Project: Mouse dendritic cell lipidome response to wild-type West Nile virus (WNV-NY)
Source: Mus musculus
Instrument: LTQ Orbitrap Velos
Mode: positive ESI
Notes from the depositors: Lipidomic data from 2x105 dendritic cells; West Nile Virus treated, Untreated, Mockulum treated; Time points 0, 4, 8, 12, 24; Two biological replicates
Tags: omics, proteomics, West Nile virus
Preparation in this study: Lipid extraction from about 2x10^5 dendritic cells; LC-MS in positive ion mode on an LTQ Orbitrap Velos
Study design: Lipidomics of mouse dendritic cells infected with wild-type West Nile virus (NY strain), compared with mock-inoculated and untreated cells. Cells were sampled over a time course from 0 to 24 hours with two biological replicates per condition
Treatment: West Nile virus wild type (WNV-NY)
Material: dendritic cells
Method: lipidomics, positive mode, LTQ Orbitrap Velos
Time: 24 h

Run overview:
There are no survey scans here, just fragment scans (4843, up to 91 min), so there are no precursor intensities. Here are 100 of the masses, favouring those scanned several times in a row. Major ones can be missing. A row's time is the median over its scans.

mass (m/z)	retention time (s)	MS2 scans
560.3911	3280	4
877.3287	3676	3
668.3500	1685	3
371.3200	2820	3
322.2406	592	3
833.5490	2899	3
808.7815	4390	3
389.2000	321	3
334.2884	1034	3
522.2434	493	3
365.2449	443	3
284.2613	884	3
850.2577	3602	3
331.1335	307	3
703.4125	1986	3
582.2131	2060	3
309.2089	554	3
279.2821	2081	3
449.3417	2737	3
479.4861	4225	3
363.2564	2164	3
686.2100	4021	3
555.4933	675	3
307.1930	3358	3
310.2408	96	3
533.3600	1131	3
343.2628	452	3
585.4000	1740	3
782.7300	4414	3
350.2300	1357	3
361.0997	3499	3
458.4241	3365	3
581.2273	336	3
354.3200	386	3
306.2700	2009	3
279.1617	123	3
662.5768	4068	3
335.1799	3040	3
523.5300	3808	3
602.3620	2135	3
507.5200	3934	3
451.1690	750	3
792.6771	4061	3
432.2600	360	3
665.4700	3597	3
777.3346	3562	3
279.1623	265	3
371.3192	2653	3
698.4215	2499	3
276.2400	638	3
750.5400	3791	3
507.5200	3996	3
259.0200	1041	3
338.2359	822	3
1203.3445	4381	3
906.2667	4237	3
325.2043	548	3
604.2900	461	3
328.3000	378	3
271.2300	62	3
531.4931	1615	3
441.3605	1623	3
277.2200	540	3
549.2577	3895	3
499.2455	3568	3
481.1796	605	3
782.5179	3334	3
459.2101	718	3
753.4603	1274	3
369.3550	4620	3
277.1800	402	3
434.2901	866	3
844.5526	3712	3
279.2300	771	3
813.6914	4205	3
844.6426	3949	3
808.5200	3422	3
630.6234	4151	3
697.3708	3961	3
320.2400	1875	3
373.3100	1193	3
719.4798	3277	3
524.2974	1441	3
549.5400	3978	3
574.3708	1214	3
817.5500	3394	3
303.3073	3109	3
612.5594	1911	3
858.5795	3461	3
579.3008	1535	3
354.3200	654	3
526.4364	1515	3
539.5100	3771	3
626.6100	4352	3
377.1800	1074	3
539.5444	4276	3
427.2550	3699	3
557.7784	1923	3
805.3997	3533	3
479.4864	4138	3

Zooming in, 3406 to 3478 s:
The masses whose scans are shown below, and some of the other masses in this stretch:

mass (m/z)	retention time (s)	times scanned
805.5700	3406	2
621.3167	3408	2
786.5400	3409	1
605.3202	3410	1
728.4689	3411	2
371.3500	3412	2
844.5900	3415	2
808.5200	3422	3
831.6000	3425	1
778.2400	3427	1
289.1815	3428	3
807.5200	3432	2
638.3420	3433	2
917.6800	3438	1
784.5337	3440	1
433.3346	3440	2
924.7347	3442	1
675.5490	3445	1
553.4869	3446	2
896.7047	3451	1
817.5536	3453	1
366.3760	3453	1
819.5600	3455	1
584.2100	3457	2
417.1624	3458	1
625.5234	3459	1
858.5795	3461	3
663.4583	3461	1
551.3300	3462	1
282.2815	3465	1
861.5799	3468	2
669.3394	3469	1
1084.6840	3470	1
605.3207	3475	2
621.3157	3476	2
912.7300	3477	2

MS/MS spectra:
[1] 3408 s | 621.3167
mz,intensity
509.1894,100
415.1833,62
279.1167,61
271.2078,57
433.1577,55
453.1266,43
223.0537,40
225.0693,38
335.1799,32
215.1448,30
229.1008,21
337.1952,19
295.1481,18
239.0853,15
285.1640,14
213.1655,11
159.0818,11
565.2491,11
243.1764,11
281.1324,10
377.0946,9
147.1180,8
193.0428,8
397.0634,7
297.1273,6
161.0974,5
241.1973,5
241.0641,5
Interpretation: C33H51O7P2+; most likely C33H50O7P2 as [M+H]+. No structure assigned. Class: Benzene and substituted derivatives.
Peak formulas, by exact mass: 509.1894: C25H35O7P2+ (loss of C8H16); 453.1266: C21H27O7P2+ (loss of C12H24); 433.1577: C19H31O7P2+ (loss of C14H20); 415.1833: C20H33O5P2+; 397.0634: C17H19O7P2+; 377.0946: C15H23O7P2+; 337.1952: C19H30O3P+; 335.1799: C19H28O3P+; 297.1273: C15H22O4P+; 295.1481: C16H24O3P+; 285.1640: C15H26O3P+; 281.1324: C15H22O3P+; 279.1167: C15H20O3P+; 271.2078: C19H27O+; 243.1764: C17H23O+; 241.1973: C18H25+; 241.0641: C11H14O4P+; 239.0853: C12H16O3P+; 229.1008: C11H18O3P+; 225.0693: C11H14O3P+; 223.0537: C11H12O3P+; 215.1448: C15H19O+; 213.1655: C16H21+; 161.0974: C11H13O+; 159.0818: C11H11O+; 147.1180: C11H15+

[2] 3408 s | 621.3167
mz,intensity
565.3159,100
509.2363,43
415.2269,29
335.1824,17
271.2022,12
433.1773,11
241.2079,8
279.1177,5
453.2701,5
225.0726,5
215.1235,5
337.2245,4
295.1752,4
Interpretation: The ion is C33H51O7P2+. A better scan would help confirm this.

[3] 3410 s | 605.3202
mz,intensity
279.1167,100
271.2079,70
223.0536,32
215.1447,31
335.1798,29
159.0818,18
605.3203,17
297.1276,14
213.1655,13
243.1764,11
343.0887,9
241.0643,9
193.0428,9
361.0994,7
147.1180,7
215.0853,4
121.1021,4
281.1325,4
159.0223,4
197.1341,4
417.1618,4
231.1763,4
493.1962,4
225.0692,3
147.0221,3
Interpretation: Formula C33H50O6P2, ion [M+H]+. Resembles Bis (2,4-di-tert-butylphenyl) pentaerythritol diphosphite (CC(C)(C)c1ccc(OP2OCC3(CO2)COP(Oc2ccc(C(C)(C)C)cc2C(C)(C)C)OC3)c(C(C)(C)C)c1) but not peak for peak; possibly an isomer.
Peak formulas, by exact mass: 605.3203: precursor; 335.1798: C19H28O3P+; 279.1167: C15H20O3P+; 271.2079: C19H27O+; 243.1764: C17H23O+; 223.0536: C11H12O3P+; 215.1447: C15H19O+; 213.1655: C16H21+; 159.0818: C11H11O+

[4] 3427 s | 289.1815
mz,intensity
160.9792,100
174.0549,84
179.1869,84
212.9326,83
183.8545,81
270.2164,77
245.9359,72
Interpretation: Best ion formula, uncertain: C18H25O3+. A better scan would help confirm this.

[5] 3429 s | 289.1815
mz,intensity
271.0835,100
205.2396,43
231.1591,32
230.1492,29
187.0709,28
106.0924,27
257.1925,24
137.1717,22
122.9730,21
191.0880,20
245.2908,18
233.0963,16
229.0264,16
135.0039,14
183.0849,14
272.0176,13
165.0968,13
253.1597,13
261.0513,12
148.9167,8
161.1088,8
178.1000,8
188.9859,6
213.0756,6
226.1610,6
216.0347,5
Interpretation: Best ion formula, uncertain: C18H25O3+. A better scan would help confirm this. Some main peaks are unassigned, so the spectrum may be mixed.

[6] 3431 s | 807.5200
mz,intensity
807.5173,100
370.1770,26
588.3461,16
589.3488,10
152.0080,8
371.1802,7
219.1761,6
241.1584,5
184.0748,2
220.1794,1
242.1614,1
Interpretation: Best ion formula, uncertain: C48H69N3NaO6+. The selected precursor is its M+1 isotope peak.

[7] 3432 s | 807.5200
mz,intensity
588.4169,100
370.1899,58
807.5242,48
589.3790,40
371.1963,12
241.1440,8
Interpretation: Best ion formula, uncertain: C48H69N3NaO6+. The selected precursor is its M+1 isotope peak.

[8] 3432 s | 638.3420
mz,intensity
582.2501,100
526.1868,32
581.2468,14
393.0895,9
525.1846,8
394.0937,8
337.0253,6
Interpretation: Best ion formula, uncertain: C33H54NO7P2+. Another ion of the same compound would help confirm this. Some main peaks are unassigned, so the spectrum may be mixed.

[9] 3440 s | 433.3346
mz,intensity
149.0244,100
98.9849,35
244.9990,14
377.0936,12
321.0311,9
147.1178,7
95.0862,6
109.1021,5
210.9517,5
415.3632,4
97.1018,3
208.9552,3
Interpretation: Low-mass fragments fit 147.1178 C11H15+, 109.1021 C8H13+, 95.0862 C7H11+. No confident formula. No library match.

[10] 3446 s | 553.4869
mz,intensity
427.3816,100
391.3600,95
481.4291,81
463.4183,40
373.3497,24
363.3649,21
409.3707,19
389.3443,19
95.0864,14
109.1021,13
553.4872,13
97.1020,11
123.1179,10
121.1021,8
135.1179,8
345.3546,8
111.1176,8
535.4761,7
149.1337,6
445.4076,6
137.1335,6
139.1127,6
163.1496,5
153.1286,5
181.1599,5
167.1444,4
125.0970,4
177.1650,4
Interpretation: Best ion formula, uncertain: C34H65O5+.
Peak formulas, by exact mass: 553.4872: precursor; 535.4761: C34H63O4+ (loss of H2O); 481.4291: C30H57O4+ (loss of C4H8O); 463.4183: C30H55O3+ (loss of C4H10O2); 427.3816: C26H51O4+ (loss of C8H14O); 409.3707: C26H49O3+ (loss of C8H16O2); 391.3600: C26H47O2+ (loss of C8H18O3); 363.3649: C25H47O+ (loss of C9H18O4); 345.3546: C25H45+; 181.1599: C12H21O+; 177.1650: C13H21+; 167.1444: C11H19O+; 163.1496: C12H19+; 153.1286: C10H17O+; 149.1337: C11H17+; 139.1127: C9H15O+; 137.1335: C10H17+; 135.1179: C10H15+; 125.0970: C8H13O+; 123.1179: C9H15+; 121.1021: C9H13+; 111.1176: C8H15+; 109.1021: C8H13+; 97.1020: C7H13+; 95.0864: C7H11+

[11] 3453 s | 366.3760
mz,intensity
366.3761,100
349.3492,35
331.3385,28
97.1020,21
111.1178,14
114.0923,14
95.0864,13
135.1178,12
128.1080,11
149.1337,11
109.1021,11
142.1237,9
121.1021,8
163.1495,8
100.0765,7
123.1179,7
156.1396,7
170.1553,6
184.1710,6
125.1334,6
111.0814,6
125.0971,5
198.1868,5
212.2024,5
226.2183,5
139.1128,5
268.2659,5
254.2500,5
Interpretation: C24H48NO+; most likely C24H47NO as [M+H]+. No structure assigned. Class: Fatty Acyls.
Peak formulas, by exact mass: 366.3761: precursor; 349.3492: C24H45O+ (loss of NH3); 331.3385: C24H43+ (loss of H2O + NH3); 268.2659: C17H34NO+ (loss of C7H14); 254.2500: C16H32NO+ (loss of C8H16); 226.2183: C14H28NO+ (loss of C10H20); 212.2024: C13H26NO+ (loss of C11H22); 198.1868: C12H24NO+ (loss of C12H24); 184.1710: C11H22NO+ (loss of C13H26); 170.1553: C10H20NO+ (loss of C14H28); 163.1495: C12H19+; 156.1396: C9H18NO+; 149.1337: C11H17+; 142.1237: C8H16NO+; 139.1128: C9H15O+; 135.1178: C10H15+; 128.1080: C7H14NO+; 125.1334: C9H17+; 125.0971: C8H13O+; 123.1179: C9H15+; 121.1021: C9H13+; 114.0923: C6H12NO+; 111.1178: C8H15+; 111.0814: C7H11O+; 109.1021: C8H13+; 100.0765: C5H10NO+; 97.1020: C7H13+; 95.0864: C7H11+

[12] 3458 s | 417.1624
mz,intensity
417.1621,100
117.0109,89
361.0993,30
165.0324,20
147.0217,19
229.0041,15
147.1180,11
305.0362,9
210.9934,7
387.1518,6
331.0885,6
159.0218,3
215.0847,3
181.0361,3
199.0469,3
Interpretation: [M+H]+ of C19H30O6P2; a weak lead is CC(C)(C)c1ccc(OP2OCC3(COP(O)OC3)CO2)c(C(C)(C)C)c1 or something close to it.
Peak formulas, by exact mass: 417.1621: precursor; 387.1518: C18H29O5P2+ (loss of CH2O); 361.0993: C15H23O6P2+ (loss of C4H8); 331.0885: C14H21O5P2+ (loss of C5H10O); 305.0362: C11H15O6P2+ (loss of C8H16); 229.0041: C5H11O6P2+ (loss of C14H20); 210.9934: C5H9O5P2+; 147.1180: C11H15+; 147.0217: C5H8O3P+
Candidates for C19H30O6P2 [M+H]+, with the chance of each: CC(C)(C)c1ccc(OP2OCC3(COP(O)OC3)CO2)c(C(C)(C)C)c1 (0.35); CC(C)(C)c1cccc(C(C)(C)C)c1OP1OCC2(COP(O)OC2)CO1 (in silico) (0.03); other (0.62)

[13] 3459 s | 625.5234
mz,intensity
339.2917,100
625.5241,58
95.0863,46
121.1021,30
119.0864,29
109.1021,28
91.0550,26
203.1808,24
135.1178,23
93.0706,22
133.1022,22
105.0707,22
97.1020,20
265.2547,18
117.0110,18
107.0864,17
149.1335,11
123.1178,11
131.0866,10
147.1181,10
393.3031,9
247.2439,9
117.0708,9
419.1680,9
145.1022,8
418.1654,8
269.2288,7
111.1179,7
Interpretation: C41H69O4+; most likely C41H70O5 as [M+H-H2O]+. No structure assigned. Class: Glycerolipids.
Peak formulas, by exact mass: 625.5241: precursor; 393.3031: C24H41O4+; 339.2917: C21H39O3+; 269.2288: C20H29+; 265.2547: C18H33O+; 247.2439: C18H31+; 203.1808: C15H23+; 149.1335: C11H17+; 147.1181: C11H15+; 145.1022: C11H13+; 135.1178: C10H15+; 133.1022: C10H13+; 131.0866: C10H11+; 123.1178: C9H15+; 121.1021: C9H13+; 119.0864: C9H11+; 117.0708: C9H9+; 111.1179: C8H15+; 109.1021: C8H13+; 107.0864: C8H11+; 105.0707: C8H9+; 97.1020: C7H13+; 95.0863: C7H11+; 93.0706: C7H9+; 91.0550: C7H7+

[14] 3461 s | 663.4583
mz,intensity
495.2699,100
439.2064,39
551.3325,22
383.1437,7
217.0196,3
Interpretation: Neutral formula C42H63O4P ([M+H]+); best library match Tris(2,4-di-tert-butylphenyl)phosphate, SMILES CC(C)(C)c1ccc(OP(=O)(Oc2ccc(C(C)(C)C)cc2C(C)(C)C)Oc2ccc(C(C)(C)C)cc2C(C)(C)C)c(C(C)(C)C)c1. Class: Organic phosphoric acids and derivatives.
Peak formulas, by exact mass: 551.3325: C34H48O4P+ (loss of C8H16); 495.2699: C30H40O4P+ (loss of C12H24); 439.2064: C26H32O4P+; 383.1437: C22H24O4P+

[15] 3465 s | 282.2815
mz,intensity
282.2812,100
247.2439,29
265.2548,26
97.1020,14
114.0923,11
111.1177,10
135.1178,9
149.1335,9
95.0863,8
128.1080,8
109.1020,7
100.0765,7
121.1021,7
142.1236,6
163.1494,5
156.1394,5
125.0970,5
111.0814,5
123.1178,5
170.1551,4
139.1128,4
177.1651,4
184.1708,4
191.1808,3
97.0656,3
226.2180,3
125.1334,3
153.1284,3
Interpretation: A weak lead: FA 18:1 amide, C18H35NO, [M+H]+.
Peak formulas, by exact mass: 282.2812: precursor; 265.2548: C18H33O+ (loss of NH3); 247.2439: C18H31+ (loss of H2O + NH3); 226.2180: C14H28NO+ (loss of C4H8); 184.1708: C11H22NO+ (loss of C7H14); 170.1551: C10H20NO+ (loss of C8H16); 156.1394: C9H18NO+ (loss of C9H18); 153.1284: C10H17O+ (loss of C8H19N); 149.1335: C11H17+; 142.1236: C8H16NO+ (loss of C10H20); 139.1128: C9H15O+ (loss of C9H21N); 135.1178: C10H15+; 128.1080: C7H14NO+ (loss of C11H22); 125.1334: C9H17+ (loss of C9H19NO); 125.0970: C8H13O+ (loss of C10H23N); 123.1178: C9H15+ (loss of C9H21NO); 121.1021: C9H13+; 114.0923: C6H12NO+ (loss of C12H24); 111.1177: C8H15+ (loss of C10H21NO); 111.0814: C7H11O+ (loss of C11H25N); 109.1020: C8H13+ (loss of C10H23NO); 100.0765: C5H10NO+ (loss of C13H26); 97.1020: C7H13+ (loss of C11H23NO); 97.0656: C6H9O+ (loss of C12H27N); 95.0863: C7H11+ (loss of C11H25NO)

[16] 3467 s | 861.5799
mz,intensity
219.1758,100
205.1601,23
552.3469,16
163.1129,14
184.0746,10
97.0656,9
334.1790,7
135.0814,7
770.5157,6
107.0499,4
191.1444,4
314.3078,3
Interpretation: Low-mass fragments fit 163.1129 C11H15O+, 135.0814 C9H11O+, 97.0656 C6H9O+. No confident formula. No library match.

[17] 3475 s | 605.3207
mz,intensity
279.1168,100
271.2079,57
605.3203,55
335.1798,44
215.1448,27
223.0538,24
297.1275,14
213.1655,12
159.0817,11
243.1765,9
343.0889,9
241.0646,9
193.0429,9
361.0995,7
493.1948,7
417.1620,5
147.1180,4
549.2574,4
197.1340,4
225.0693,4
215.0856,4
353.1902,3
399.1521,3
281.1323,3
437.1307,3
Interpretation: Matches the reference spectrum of Bis (2,4-di-tert-butylphenyl) pentaerythritol diphosphite. Formula C33H50O6P2, ion [M+H]+, structure CC(C)(C)c1ccc(OP2OCC3(CO2)COP(Oc2ccc(C(C)(C)C)cc2C(C)(C)C)OC3)c(C(C)(C)C)c1. A positional isomer or stereoisomer could give the same spectrum.
Peak formulas, by exact mass: 605.3203: precursor; 335.1798: C19H28O3P+; 279.1168: C15H20O3P+; 271.2079: C19H27O+; 243.1765: C17H23O+; 223.0538: C11H12O3P+; 215.1448: C15H19O+; 213.1655: C16H21+; 159.0817: C11H11O+

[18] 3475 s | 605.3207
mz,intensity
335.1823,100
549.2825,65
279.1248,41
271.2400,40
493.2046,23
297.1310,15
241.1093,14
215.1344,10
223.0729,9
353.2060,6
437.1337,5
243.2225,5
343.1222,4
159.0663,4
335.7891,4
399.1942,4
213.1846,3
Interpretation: The ion is C33H51O6P2+. A better scan would help confirm this.

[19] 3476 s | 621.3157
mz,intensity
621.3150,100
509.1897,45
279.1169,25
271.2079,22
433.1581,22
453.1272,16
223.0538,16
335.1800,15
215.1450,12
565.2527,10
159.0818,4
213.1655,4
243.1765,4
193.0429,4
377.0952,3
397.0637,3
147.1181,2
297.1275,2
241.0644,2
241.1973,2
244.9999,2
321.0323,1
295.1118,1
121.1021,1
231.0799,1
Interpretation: C33H51O7P2+; most likely C33H50O7P2 as [M+H]+. No structure assigned. Class: Benzene and substituted derivatives.
Peak formulas, by exact mass: 621.3150: precursor; 565.2527: C29H43O7P2+ (loss of C4H8); 509.1897: C25H35O7P2+ (loss of C8H16); 453.1272: C21H27O7P2+ (loss of C12H24); 433.1581: C19H31O7P2+ (loss of C14H20); 397.0637: C17H19O7P2+; 377.0952: C15H23O7P2+; 335.1800: C19H28O3P+; 297.1275: C15H22O4P+; 279.1169: C15H20O3P+; 271.2079: C19H27O+; 243.1765: C17H23O+; 241.1973: C18H25+; 241.0644: C11H14O4P+; 223.0538: C11H12O3P+; 215.1450: C15H19O+; 213.1655: C16H21+; 159.0818: C11H11O+; 147.1181: C11H15+

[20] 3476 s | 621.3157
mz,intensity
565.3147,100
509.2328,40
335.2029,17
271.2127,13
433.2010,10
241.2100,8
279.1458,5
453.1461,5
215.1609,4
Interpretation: The ion is C33H51O7P2+. A better scan would help confirm this. Some main peaks are unassigned, so the spectrum may be mixed.

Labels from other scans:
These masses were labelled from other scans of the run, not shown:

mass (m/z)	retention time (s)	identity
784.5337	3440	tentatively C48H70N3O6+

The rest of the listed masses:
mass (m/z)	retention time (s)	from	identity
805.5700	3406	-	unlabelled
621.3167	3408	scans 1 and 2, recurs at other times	probably C33H50O7P2 [M+H]+ (perhaps background, or a peak's tail)
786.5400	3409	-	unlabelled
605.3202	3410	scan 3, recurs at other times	tentatively Bis (2,4-di-tert-butylphenyl) pentaerythritol diphosphite or an isomer, C33H50O6P2 [M+H]+, usually a lab contaminant (perhaps background, or a peak's tail)
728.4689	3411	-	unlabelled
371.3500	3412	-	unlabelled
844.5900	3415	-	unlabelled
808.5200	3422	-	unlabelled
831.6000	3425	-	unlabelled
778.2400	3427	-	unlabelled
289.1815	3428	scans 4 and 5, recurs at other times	tentatively C18H25O3+ (perhaps background, or a peak's tail)
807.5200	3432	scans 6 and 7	perhaps an isotope peak of C48H69N3NaO6+
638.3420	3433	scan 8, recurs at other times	tentatively C33H54NO7P2+ (the spectrum may be mixed) (perhaps background, or a peak's tail)
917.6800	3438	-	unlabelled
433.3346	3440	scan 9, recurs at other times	unlabelled (perhaps background, or a peak's tail)
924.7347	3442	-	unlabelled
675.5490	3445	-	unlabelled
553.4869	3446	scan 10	tentatively C34H65O5+
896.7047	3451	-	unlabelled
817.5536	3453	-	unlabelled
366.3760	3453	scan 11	probably C24H47NO [M+H]+
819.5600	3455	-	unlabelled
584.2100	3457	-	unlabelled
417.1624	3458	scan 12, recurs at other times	tentatively CC(C)(C)c1ccc(OP2OCC3(COP(O)OC3)CO2)c(C(C)(C)C)c1 or an isomer, C19H30O6P2 [M+H]+, usually a lab contaminant (perhaps background, or a peak's tail)
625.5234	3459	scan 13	probably C41H70O5 [M+H-H2O]+
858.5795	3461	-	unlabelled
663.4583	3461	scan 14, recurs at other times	putatively Tris(2,4-di-tert-butylphenyl)phosphate, C42H63O4P [M+H]+, usually a lab contaminant (perhaps background, or a peak's tail)
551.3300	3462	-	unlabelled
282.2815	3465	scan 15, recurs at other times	tentatively FA 18:1 amide, C18H35NO [M+H]+, usually a lab contaminant (perhaps background, or a peak's tail)
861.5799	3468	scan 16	unlabelled
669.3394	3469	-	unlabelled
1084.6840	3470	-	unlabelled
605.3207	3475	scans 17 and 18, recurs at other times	putatively Bis (2,4-di-tert-butylphenyl) pentaerythritol diphosphite, C33H50O6P2 [M+H]+, usually a lab contaminant (perhaps background, or a peak's tail)
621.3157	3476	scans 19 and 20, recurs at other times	probably C33H50O7P2 [M+H]+ (perhaps background, or a peak's tail)
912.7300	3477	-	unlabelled